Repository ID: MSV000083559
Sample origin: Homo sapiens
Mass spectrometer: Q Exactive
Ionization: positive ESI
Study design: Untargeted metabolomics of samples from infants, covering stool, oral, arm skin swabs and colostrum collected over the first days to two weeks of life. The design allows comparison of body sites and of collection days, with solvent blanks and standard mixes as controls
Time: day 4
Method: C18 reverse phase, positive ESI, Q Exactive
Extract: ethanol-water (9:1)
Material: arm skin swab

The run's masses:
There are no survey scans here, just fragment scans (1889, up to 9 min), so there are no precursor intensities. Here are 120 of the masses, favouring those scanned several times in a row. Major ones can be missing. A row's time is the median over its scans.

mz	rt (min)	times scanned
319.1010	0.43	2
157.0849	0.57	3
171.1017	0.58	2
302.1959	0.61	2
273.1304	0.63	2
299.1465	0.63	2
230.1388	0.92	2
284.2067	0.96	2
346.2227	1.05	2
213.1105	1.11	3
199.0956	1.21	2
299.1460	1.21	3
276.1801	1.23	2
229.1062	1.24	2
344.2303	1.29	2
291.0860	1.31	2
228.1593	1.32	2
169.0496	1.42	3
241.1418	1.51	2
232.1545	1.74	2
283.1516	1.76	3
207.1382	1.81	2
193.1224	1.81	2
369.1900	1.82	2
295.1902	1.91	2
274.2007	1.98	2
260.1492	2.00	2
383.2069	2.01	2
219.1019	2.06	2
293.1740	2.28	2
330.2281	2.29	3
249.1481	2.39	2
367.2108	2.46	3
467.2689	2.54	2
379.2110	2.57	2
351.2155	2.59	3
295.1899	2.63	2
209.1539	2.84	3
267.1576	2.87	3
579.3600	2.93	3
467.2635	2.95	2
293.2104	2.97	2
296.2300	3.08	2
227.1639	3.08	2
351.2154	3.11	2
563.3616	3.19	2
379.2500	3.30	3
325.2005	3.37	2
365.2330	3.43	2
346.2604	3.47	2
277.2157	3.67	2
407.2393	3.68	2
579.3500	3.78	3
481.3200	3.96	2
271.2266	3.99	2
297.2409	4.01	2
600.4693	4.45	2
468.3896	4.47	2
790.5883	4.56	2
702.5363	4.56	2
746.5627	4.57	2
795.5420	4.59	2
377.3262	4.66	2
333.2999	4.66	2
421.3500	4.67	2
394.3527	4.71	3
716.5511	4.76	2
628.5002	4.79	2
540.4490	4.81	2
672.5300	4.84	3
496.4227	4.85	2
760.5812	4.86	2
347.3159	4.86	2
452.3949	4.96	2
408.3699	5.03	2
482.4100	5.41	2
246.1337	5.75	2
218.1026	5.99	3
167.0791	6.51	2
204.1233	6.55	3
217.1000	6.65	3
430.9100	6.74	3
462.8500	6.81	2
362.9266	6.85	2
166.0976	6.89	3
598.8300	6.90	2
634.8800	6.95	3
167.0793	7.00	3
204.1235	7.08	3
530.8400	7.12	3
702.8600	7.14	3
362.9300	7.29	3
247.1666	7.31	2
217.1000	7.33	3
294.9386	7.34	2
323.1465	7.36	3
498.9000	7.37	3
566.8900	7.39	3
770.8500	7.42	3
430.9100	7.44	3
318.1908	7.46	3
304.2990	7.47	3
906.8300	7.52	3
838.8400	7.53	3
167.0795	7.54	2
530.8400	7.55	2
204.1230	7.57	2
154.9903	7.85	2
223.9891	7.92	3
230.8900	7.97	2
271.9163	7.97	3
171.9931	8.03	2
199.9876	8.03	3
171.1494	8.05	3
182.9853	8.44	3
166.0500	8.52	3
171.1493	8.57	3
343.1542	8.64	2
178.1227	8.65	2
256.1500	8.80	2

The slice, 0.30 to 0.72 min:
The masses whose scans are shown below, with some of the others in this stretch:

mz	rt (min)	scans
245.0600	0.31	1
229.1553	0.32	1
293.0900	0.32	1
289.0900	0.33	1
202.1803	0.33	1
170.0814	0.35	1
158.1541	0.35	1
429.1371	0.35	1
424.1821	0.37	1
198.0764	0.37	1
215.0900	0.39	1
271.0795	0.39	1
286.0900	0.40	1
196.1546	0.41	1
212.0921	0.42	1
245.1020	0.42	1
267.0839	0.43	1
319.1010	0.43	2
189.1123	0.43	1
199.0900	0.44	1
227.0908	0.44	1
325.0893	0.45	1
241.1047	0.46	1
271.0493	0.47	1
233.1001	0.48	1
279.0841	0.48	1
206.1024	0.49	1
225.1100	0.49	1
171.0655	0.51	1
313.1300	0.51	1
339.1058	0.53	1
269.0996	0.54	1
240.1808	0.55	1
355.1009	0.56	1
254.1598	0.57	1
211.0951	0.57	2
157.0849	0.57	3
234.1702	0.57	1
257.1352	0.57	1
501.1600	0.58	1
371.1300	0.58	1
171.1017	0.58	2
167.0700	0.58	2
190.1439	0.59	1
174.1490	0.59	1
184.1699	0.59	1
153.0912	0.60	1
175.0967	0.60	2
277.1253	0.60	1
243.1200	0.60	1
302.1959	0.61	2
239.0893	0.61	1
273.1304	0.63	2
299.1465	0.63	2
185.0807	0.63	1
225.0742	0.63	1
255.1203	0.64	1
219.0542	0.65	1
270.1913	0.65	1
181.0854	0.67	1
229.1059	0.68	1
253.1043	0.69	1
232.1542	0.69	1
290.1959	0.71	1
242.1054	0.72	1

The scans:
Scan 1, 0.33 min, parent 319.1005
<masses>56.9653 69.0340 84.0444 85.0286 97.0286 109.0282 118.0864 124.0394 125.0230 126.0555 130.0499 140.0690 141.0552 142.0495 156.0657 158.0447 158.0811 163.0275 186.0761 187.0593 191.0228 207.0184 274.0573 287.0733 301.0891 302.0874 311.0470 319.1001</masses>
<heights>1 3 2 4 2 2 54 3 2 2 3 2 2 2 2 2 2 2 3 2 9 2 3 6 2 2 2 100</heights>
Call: Likely metal adduct ion.

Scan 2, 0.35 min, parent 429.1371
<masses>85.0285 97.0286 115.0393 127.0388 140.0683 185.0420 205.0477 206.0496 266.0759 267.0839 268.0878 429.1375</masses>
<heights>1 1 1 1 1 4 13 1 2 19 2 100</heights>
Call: Mass differences fit C6H10O5 to 267.0839. Assigned ions: 267.0839 C11H16NaO6+, 205.0477 C9H10NaO4+. Tentatively COc1cc(C(O)C(O)CO)cc(OC)c1OC1OC(CO)C(O)C(O)C1O or a related isomer (C17H26O11, [M+Na]+).

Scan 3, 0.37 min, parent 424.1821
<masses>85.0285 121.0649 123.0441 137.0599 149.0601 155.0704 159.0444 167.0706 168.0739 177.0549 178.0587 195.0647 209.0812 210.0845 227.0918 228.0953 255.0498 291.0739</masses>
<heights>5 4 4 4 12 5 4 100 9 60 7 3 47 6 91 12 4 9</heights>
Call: Appears at about the same time as scan 2, and together they fit one molecule, C17H26O11, as [M+Na]+ there and [M+NH4]+ here. The ion is then C17H30NO11+.
Possible structures for C17H26O11 [M+NH4]+ (probability):
COc1cc(C(O)C(O)CO)cc(OC)c1OC1OC(CO)C(O)C(O)C1O (0.15)
COc1cc(C(O)C(CO)OC2OC(CO)C(O)C(O)C2O)cc(OC)c1O (0.13)
COc1cc(C(OC2OC(CO)C(O)C(O)C2O)C(O)CO)cc(OC)c1O (0.12)
COc1cc(C(O)C(O)COC2OC(CO)C(O)C(O)C2O)cc(OC)c1O (0.03)
something else (0.57)

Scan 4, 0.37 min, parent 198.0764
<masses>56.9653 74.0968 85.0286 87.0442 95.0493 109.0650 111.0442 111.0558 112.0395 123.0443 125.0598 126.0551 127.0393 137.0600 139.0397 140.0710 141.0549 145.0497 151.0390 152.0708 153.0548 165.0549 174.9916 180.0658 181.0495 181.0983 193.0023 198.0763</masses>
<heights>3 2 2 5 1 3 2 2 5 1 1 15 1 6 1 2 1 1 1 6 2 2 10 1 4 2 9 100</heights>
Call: Probably not a sample metabolite as such: calcium adduct ion, CaC3H16N3O4+.

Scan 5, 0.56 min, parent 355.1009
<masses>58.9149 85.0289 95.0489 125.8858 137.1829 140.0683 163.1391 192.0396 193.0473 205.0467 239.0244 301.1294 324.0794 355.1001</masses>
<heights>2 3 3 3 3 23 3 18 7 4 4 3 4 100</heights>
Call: Mass differences fit C6H10O5 to 193.0473. The ion is C14H20NaO9+. A better scan would help confirm this.

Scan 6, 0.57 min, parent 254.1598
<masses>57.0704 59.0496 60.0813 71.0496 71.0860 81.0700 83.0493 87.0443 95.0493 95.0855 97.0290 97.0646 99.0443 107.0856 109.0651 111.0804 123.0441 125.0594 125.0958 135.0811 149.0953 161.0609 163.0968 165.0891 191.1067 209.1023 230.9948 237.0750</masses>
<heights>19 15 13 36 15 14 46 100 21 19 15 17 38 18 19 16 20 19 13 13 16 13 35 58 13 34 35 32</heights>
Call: Mass differences fit C2H7N to 209.1023, C3H9NO2 to 163.0968. C10H24NO6+; most likely C10H20O6 as [M+NH4]+. No structure assigned. A better scan would help confirm this.

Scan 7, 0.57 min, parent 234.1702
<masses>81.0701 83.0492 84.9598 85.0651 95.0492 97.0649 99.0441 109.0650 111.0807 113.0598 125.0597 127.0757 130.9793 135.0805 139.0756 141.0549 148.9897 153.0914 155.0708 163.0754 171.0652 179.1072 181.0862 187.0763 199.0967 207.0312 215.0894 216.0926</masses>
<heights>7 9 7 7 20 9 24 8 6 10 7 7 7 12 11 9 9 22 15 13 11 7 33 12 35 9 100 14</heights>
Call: Fragment formulas: 153.0914 C9H13O2+, 99.0441 C5H7O2+, 95.0492 C6H7O+. C11H24NO4+; most likely C11H20O4 as [M+NH4]+. No structure assigned. Some main peaks are unassigned, so the spectrum may be mixed.

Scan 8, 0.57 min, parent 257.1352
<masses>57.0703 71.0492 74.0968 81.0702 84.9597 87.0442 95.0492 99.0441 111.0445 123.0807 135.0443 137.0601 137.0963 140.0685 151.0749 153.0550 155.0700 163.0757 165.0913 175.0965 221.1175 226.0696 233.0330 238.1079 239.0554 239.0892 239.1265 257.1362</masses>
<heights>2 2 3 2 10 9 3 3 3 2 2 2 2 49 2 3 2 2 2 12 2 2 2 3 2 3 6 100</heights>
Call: Tentative composition C11H22NaO5+. Another ion of the same compound would help confirm this.

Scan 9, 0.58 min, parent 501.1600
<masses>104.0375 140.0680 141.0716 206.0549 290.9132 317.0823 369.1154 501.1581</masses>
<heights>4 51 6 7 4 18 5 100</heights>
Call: The ion is C20H30NaO13+. A better scan would help confirm this.

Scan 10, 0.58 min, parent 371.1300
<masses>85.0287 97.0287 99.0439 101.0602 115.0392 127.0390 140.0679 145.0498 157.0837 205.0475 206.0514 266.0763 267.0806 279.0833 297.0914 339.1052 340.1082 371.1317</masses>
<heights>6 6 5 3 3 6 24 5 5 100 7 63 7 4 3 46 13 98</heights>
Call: Mass differences fit CH4O to 339.1052. By mass alone: 85.0287 C4H5O2+.

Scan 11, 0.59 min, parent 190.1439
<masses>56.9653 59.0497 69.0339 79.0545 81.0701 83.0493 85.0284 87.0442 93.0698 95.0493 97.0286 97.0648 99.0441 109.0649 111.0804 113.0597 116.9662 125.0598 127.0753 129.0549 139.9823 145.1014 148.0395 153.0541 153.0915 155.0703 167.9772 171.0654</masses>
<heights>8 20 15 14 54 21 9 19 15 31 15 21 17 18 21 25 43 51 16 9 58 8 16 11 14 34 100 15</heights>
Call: C9H20NO3+; most likely C9H16O3 as [M+NH4]+. No structure assigned. Some main peaks are unassigned, so the spectrum may be mixed.

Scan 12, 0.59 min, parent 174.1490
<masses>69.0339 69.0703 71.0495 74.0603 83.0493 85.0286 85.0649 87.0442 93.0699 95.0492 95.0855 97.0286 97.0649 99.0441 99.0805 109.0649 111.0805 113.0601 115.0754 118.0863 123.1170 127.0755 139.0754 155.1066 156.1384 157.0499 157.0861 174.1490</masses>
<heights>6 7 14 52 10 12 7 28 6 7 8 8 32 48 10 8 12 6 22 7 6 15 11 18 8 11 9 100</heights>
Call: Mass differences fit H2O to 156.1384, C4H8 to 118.0863, C3H9N to 115.0754. [M+H]+ of C9H19NO2; best candidate, uncertain: CC1(C)CC(O)CC(C)(C)N1O.
Possible structures for C9H19NO2 [M+H]+ (probability):
CC1(C)CC(O)CC(C)(C)N1O (0.55)
3,3,7,7-tetramethyloxazepan-5-ol, CC1(C)CC(O)CC(C)(C)ON1 (0.03)
something else (0.42)

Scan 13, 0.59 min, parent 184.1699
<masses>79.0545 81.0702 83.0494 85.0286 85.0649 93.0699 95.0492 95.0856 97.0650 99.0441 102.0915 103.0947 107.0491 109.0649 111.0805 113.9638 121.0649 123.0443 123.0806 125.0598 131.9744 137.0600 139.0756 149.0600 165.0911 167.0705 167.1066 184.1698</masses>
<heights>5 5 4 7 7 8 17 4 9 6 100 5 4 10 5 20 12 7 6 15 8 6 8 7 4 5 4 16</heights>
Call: C11H22NO+; most likely C11H21NO as [M+H]+. No structure assigned.

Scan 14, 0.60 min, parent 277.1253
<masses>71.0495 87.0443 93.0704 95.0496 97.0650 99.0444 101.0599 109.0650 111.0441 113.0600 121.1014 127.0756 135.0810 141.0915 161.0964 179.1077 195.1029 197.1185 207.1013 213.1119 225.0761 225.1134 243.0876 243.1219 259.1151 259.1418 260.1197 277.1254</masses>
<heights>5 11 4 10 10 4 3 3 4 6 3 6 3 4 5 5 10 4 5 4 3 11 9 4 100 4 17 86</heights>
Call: Mass differences fit H2O to 259.1151. Tentative composition C10H22NaO7+. A better scan would help confirm this.

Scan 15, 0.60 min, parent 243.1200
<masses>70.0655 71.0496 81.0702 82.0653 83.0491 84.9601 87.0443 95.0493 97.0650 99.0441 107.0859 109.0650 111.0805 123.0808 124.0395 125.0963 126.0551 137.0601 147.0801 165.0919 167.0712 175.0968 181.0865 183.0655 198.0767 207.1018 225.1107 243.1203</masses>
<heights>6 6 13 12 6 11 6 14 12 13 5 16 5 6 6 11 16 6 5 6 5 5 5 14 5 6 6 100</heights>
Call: Mass differences fit H2O to 225.1107. By mass alone: 107.0859 C8H11+, 87.0443 C4H7O2+, 82.0653 C5H8N+, 81.0702 C6H9+, 71.0496 C4H7O+.

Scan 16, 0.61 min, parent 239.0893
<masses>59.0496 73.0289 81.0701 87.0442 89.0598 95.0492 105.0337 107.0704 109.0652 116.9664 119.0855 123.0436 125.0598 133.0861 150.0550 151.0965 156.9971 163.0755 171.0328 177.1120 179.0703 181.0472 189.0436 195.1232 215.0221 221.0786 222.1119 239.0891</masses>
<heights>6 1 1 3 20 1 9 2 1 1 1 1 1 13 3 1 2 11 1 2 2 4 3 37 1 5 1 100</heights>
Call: Mass differences fit H2O to 221.0786. Tentative composition C10H16NaO5+. A better scan would help confirm this.

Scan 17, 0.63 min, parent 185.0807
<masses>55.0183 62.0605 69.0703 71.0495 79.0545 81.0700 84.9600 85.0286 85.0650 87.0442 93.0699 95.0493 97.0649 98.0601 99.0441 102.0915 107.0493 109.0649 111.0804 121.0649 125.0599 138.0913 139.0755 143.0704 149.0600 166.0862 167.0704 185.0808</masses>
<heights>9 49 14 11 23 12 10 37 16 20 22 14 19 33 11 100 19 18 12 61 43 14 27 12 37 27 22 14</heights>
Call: Mass differences fit 2 H2O to 149.0600, CH2O2 to 139.0755, C2H4O2 to 125.0599, CH2O2 + H2O to 121.0649. The ion is C9H13O4+.

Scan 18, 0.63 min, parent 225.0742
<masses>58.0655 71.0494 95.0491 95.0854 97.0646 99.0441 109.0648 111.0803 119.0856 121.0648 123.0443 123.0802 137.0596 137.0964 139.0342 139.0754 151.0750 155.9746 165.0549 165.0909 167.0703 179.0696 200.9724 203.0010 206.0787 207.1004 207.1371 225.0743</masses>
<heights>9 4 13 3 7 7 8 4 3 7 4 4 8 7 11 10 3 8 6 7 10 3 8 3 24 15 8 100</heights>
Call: Mass differences fit CH2O2 to 179.0696, C2H2O3 to 151.0750. C9H14NaO5+; most likely C9H14O5 as [M+Na]+. No structure assigned. A better scan would help confirm this.

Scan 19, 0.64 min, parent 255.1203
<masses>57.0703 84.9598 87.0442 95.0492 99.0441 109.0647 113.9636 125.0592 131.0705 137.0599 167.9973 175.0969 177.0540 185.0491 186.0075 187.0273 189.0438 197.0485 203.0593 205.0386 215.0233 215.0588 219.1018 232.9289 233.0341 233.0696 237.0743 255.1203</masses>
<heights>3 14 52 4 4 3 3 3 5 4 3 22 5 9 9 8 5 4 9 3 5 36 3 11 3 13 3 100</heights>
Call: Tentative composition C11H20NaO5+. A better scan would help confirm this.

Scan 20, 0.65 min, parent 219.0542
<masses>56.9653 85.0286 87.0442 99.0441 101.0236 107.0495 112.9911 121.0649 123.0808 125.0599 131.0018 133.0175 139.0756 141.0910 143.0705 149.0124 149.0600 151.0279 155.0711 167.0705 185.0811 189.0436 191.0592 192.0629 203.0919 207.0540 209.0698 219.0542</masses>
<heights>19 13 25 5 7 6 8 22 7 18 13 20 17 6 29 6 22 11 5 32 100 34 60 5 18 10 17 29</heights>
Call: Probably not a sample metabolite as such: calcium adduct ion, CaC7H15O5+. A better scan would help confirm this.

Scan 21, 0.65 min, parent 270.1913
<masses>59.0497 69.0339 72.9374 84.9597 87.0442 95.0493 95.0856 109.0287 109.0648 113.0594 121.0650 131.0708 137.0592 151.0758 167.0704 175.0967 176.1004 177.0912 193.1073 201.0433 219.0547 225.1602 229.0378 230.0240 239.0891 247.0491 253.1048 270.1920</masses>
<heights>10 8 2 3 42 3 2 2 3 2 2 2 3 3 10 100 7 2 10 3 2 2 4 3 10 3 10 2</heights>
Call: Fragment formulas: 175.0967 C8H15O4+, 87.0442 C4H7O2+. Tentative composition C11H28NO6+.

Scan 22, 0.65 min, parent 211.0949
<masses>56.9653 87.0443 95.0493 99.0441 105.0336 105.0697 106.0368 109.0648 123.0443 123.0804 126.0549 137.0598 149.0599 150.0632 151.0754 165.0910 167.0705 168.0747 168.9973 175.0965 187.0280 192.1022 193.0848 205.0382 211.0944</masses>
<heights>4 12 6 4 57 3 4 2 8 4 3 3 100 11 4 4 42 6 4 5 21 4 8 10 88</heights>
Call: Tentative composition C9H16NaO4+. Another ion of the same compound would help confirm this.

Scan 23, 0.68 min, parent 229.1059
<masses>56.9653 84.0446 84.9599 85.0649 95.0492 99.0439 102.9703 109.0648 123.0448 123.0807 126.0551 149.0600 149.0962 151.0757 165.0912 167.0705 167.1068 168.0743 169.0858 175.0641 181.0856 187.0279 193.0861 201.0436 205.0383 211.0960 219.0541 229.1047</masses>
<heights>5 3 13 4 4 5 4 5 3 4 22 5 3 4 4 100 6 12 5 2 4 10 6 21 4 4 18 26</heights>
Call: C11H17O5+; most likely C11H16O5 as [M+H]+. No structure assigned. A better scan would help confirm this.

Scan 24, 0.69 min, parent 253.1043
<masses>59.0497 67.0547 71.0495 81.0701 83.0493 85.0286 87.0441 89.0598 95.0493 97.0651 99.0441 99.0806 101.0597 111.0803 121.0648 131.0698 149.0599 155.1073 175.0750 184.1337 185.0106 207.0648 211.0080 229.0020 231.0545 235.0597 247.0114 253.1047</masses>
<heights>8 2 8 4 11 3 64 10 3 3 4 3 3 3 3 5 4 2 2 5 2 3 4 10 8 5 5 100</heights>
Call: Tentative composition C11H18NaO5+. Another ion of the same compound would help confirm this.

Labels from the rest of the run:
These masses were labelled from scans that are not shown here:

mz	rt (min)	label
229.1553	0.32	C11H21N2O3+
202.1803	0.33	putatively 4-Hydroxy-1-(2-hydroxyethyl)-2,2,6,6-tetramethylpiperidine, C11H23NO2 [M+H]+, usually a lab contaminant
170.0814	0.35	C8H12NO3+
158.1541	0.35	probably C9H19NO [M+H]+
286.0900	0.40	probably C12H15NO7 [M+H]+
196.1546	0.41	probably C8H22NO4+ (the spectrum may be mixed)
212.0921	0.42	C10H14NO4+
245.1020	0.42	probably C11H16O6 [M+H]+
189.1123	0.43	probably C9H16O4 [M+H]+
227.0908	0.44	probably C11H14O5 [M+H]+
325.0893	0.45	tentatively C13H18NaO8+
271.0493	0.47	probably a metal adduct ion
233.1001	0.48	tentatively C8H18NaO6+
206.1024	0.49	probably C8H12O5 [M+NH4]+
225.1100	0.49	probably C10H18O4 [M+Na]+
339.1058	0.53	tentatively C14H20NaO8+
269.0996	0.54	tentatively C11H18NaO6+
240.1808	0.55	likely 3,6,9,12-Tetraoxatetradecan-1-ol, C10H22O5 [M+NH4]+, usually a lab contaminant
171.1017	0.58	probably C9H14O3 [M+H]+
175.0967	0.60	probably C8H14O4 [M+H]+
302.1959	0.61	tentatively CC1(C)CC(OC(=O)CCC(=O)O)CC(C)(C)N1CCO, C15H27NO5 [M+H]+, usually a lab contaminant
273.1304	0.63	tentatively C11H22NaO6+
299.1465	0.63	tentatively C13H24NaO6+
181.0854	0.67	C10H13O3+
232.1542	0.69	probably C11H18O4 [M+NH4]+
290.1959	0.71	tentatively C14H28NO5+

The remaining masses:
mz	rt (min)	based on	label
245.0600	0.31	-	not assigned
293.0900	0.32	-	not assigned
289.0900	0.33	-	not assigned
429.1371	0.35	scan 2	tentatively COc1cc(C(O)C(O)CO)cc(OC)c1OC1OC(CO)C(O)C(O)C1O or an isomer, C17H26O11 [M+Na]+
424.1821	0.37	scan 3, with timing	probably [M+NH4]+ of the molecule that gives 429.1371 (C17H26O11)
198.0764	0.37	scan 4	probably a calcium adduct ion
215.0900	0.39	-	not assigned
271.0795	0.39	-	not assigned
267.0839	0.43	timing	probably [M+Na]+ of the molecule that gives 245.1020 (C11H16O6)
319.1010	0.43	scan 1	probably a metal adduct ion
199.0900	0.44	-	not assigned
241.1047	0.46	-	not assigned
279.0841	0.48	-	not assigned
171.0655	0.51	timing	probably [M+H-H2O]+ of the molecule that gives 206.1024 (C8H12O5)
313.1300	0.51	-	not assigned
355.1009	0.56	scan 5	probably C14H20NaO9+
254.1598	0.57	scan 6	probably C10H20O6 [M+NH4]+
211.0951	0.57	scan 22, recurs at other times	tentatively C9H16NaO4+ (perhaps background, or a peak's tail)
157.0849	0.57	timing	probably [M+H-H2O]+ of the molecule that gives 175.0967 (C8H14O4)
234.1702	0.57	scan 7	probably C11H20O4 [M+NH4]+ (the spectrum may be mixed)
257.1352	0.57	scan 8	tentatively C11H22NaO5+
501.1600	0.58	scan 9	probably C20H30NaO13+
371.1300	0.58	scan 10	not assigned
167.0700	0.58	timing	probably [M+H-2H2O]+ of the molecule that gives 225.0742 (C9H14O5)
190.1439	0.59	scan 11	probably C9H16O3 [M+NH4]+ (the spectrum may be mixed)
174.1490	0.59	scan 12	tentatively CC1(C)CC(O)CC(C)(C)N1O, C9H19NO2 [M+H]+
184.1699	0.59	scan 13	probably C11H21NO [M+H]+
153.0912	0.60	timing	probably [M+H-H2O]+ of the molecule that gives 171.1017 (C9H14O3)
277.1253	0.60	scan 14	tentatively C10H22NaO7+
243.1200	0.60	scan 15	not assigned
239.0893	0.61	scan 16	tentatively C10H16NaO5+
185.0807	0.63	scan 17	C9H13O4+
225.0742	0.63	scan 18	probably C9H14O5 [M+Na]+
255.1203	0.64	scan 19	tentatively C11H20NaO5+
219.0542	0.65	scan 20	probably a calcium adduct ion
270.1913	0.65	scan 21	tentatively C11H28NO6+
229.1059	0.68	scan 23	probably C11H16O5 [M+H]+
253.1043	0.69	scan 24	tentatively C11H18NaO5+
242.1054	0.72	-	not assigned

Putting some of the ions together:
- At 0.35 min, 2 masses probably come from one molecule, tentatively COc1cc(C(O)C(O)CO)cc(OC)c1OC1OC(CO)C(O)C(O)C1O or an isomer (C17H26O11): 429.1371 [M+Na]+ and 424.1821 [M+NH4]+.
- At 0.42 min, 2 masses probably come from one molecule, C11H16O6: 245.1020 [M+H]+ and 267.0839 [M+Na]+.
- At 0.49 min, 2 masses probably come from one molecule, C8H12O5: 206.1024 [M+NH4]+ and 171.0655 [M+H-H2O]+.
- At 0.58 min, 2 masses probably come from one molecule, C9H14O3: 171.1017 [M+H]+ and 153.0912 [M+H-H2O]+.
- At 0.60 min, 2 masses probably come from one molecule, C8H14O4: 175.0967 [M+H]+ and 157.0849 [M+H-H2O]+.
- At 0.63 min, 2 masses probably come from one molecule, C9H14O5: 225.0742 [M+Na]+ and 167.0700 [M+H-2H2O]+.